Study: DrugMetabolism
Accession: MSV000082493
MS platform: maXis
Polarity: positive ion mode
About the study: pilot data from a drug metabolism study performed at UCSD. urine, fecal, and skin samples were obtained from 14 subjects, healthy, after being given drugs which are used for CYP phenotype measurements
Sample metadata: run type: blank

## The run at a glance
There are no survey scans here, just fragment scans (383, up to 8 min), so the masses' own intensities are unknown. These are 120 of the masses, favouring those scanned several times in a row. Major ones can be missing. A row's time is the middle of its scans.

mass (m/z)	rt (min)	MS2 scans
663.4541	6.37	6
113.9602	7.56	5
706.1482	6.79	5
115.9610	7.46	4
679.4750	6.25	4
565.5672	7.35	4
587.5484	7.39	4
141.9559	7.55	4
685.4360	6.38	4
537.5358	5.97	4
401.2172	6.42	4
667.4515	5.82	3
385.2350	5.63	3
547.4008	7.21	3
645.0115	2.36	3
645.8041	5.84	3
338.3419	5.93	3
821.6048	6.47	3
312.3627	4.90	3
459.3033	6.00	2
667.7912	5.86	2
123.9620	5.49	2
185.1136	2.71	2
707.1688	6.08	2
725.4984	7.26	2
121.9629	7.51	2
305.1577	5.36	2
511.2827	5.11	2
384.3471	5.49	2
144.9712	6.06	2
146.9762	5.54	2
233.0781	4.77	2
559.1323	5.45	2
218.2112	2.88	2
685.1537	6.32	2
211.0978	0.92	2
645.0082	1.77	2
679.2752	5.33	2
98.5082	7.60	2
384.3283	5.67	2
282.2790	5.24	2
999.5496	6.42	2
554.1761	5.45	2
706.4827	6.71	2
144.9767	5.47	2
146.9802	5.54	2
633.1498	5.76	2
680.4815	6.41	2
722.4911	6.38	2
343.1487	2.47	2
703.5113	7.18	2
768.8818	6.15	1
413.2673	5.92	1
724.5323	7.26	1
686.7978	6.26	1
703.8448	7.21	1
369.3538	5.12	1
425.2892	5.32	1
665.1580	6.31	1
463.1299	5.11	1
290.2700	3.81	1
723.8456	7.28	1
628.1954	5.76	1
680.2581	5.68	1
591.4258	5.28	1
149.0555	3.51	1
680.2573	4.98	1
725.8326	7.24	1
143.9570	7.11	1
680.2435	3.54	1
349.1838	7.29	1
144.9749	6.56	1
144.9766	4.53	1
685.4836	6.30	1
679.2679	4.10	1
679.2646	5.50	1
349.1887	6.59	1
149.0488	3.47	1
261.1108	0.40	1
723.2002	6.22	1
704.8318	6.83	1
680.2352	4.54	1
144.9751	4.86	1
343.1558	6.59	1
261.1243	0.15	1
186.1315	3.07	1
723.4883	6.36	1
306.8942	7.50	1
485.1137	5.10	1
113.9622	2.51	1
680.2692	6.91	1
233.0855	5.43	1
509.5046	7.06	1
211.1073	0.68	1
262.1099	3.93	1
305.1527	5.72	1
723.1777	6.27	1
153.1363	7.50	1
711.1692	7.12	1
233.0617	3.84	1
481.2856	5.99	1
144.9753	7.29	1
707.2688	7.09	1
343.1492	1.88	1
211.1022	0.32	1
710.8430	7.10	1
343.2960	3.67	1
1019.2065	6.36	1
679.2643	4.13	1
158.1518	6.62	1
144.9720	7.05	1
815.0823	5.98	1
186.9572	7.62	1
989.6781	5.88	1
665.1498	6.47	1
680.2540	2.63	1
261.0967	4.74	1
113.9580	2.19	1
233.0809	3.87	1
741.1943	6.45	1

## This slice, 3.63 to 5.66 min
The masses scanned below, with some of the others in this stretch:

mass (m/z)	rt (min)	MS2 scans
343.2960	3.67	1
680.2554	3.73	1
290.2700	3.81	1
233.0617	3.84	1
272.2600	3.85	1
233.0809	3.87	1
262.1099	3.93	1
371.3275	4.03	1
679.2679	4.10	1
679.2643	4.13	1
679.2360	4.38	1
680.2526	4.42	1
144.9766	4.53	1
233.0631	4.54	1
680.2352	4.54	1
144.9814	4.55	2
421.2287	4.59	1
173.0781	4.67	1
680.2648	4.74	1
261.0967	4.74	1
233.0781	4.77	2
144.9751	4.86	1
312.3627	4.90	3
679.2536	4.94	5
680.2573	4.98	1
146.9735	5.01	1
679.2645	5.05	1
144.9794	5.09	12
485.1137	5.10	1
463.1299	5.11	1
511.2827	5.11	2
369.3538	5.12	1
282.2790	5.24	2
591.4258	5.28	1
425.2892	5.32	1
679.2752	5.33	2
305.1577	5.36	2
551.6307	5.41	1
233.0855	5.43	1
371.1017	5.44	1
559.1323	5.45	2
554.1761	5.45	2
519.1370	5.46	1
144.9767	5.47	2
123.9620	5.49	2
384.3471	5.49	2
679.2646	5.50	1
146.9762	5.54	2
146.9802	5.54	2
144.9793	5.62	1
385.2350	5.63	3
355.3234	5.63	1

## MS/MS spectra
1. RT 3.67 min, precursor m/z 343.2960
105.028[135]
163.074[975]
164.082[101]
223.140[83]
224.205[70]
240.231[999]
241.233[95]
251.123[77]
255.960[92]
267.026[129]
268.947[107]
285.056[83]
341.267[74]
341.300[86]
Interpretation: Composition C19H39N2O3+; not identified further. A better scan would help confirm this.
Peak assignments:
240.231 C15H30NO+
163.074 C10H11O2+
105.028 C2H5N2O3+

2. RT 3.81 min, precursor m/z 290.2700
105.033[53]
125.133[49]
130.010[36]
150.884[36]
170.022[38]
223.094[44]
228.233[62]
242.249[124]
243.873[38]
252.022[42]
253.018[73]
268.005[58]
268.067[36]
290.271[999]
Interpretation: Best ion formula, uncertain: C16H36NO3+. A better scan would help confirm this.

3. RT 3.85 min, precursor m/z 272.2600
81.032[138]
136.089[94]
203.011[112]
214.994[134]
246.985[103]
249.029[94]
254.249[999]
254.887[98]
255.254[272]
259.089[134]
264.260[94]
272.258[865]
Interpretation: Best ion formula, uncertain: C16H34NO2+.
Possible structures for C16H33NO2 [M+H]+ (probability):
15% 3-dehydrohexadecasphinganine, CCCCCCCCCCCCCC(=O)C(N)CO
85% not listed
Peak assignments:
272.258 precursor
254.249 C16H32NO+ loss of H2O
81.032 C5H5O+

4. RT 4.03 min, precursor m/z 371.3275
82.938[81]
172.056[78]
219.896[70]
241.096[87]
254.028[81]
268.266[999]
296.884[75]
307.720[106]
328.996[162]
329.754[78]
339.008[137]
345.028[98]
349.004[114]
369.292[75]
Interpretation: Composition C21H43N2O3+; not identified further. A better scan would help confirm this. Much of the strong signal is not assigned to this ion.

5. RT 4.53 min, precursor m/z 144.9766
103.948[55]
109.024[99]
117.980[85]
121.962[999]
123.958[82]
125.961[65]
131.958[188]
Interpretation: Likely inorganic or metal-containing ion. A better scan would help confirm this.

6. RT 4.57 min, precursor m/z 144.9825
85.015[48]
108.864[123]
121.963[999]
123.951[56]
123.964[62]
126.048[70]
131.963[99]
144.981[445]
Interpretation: Best ion formula, uncertain: C5H2N2NaS+. A better scan would help confirm this. Much of the strong signal is not assigned to this ion.

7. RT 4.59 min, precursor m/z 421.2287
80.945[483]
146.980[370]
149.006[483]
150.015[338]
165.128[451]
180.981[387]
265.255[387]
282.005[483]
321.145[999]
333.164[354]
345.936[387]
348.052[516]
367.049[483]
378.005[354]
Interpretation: Best ion formula, uncertain: C18H39NaO7P+. A better scan would help confirm this.

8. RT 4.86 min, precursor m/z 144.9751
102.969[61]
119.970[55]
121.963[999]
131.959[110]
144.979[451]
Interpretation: Likely inorganic or metal-containing ion. A better scan would help confirm this.

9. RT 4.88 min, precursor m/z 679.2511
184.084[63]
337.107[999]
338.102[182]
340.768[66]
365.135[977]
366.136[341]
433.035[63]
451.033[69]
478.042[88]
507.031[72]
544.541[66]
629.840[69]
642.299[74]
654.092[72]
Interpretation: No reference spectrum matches. Formula: undetermined.

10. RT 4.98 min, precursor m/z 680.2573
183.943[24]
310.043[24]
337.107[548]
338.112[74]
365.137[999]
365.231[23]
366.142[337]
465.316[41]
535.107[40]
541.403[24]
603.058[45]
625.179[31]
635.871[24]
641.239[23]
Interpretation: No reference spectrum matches. Candidate ion formulas, none certain: C32H42NO15+, score 0.20.

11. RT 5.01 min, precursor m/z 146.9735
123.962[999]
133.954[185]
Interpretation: Likely inorganic or metal-containing ion. A better scan would help confirm this.

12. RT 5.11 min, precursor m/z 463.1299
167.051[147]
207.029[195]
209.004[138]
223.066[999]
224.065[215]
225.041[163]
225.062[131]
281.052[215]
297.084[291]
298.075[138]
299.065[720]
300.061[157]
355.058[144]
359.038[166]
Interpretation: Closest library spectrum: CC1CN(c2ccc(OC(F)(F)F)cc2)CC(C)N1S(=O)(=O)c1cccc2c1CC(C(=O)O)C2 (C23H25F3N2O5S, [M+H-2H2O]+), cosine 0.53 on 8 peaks; too weak to name it. Candidate ion formulas, none certain: C16H23N4O12+, score 0.12.

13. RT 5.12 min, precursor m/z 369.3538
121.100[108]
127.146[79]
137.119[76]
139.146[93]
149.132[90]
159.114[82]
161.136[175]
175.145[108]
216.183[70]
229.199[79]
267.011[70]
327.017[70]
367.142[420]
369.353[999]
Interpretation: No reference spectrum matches. Formula: undetermined.

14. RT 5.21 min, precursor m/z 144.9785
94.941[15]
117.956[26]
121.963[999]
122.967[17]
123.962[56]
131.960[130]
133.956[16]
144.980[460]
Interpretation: Likely inorganic or metal-containing ion. A better scan would help confirm this.

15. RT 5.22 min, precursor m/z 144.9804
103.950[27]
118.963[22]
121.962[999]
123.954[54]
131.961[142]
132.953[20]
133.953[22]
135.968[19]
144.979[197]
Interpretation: Likely inorganic or metal-containing ion. A better scan would help confirm this.

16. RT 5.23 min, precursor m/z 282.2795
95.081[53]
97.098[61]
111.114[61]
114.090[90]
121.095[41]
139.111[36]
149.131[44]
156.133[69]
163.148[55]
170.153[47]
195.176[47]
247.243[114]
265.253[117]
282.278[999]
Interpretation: Probably FA 18:1 amide, C18H35NO, as [M+H]+.

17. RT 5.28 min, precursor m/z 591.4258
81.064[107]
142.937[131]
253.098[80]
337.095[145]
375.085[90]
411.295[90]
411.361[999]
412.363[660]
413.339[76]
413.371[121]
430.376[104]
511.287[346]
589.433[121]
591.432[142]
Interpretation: Best ion formula, uncertain: C35H59O7+. Much of the strong signal is not assigned to this ion.

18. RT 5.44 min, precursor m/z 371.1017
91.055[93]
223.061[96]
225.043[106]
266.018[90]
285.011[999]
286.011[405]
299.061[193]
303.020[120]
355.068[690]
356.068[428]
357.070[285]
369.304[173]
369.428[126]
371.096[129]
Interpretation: Likely siloxane background ion.

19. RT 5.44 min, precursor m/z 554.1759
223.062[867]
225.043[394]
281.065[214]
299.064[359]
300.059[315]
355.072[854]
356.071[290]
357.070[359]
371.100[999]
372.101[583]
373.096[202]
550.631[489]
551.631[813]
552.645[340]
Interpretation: Likely siloxane background ion.

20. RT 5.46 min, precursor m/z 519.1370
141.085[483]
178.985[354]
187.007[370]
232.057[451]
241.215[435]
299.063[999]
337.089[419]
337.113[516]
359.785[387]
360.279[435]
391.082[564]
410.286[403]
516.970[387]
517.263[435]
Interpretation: Likely siloxane background ion. A better scan would help confirm this.

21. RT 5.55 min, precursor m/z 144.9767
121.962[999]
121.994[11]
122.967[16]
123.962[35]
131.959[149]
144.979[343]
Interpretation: Likely inorganic or metal-containing ion.

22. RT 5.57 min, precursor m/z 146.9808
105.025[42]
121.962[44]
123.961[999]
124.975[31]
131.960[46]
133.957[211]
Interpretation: Likely inorganic or metal-containing ion.

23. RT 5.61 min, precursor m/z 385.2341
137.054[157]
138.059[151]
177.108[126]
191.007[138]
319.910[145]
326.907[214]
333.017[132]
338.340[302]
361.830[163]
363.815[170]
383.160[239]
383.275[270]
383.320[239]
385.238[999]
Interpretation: Best ion formula, uncertain: C22H34NaO4+. This ion alone may not settle the call.

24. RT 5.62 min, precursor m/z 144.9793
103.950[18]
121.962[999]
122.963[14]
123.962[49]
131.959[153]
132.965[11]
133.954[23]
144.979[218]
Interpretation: Likely inorganic or metal-containing ion. A better scan would help confirm this.

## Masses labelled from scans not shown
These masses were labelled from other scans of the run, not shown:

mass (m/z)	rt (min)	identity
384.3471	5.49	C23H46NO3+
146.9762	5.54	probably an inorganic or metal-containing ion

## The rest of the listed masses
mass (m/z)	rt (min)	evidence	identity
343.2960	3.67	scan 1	probably C19H39N2O3+
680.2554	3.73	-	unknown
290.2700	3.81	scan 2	tentatively C16H36NO3+
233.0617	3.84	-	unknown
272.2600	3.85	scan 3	tentatively C16H34NO2+
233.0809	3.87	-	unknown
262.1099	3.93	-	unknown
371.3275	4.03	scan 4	probably C21H43N2O3+ (the spectrum may be mixed)
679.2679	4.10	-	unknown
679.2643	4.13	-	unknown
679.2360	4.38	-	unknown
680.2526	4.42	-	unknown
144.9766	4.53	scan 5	probably an inorganic or metal-containing ion
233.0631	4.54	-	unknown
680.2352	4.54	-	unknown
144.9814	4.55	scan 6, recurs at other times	tentatively C5H2N2NaS+ (the spectrum may be mixed) (perhaps background, or a peak's tail)
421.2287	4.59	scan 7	tentatively C18H39NaO7P+
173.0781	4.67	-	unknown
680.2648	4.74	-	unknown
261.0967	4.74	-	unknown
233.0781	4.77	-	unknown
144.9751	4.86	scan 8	probably an inorganic or metal-containing ion
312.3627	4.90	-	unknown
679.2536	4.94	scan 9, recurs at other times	unknown (perhaps background, or a peak's tail)
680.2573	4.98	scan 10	unknown
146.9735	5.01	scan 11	probably an inorganic or metal-containing ion
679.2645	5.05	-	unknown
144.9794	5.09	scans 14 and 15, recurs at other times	probably an inorganic or metal-containing ion (perhaps background, or a peak's tail)
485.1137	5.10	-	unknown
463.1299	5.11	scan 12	unknown
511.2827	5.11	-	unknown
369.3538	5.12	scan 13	unknown
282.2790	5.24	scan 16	likely FA 18:1 amide, C18H35NO [M+H]+, usually a lab contaminant
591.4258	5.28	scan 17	tentatively C35H59O7+ (the spectrum may be mixed)
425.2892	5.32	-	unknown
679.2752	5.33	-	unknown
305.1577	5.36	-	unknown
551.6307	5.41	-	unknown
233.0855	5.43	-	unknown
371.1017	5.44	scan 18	probably a siloxane background ion
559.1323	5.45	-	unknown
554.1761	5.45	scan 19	probably a siloxane background ion
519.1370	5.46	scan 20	probably a siloxane background ion
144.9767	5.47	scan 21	probably an inorganic or metal-containing ion
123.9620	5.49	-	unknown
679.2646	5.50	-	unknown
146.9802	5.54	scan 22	probably an inorganic or metal-containing ion
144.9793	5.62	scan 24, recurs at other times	probably an inorganic or metal-containing ion (perhaps background, or a peak's tail)
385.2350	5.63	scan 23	tentatively C22H34NaO4+
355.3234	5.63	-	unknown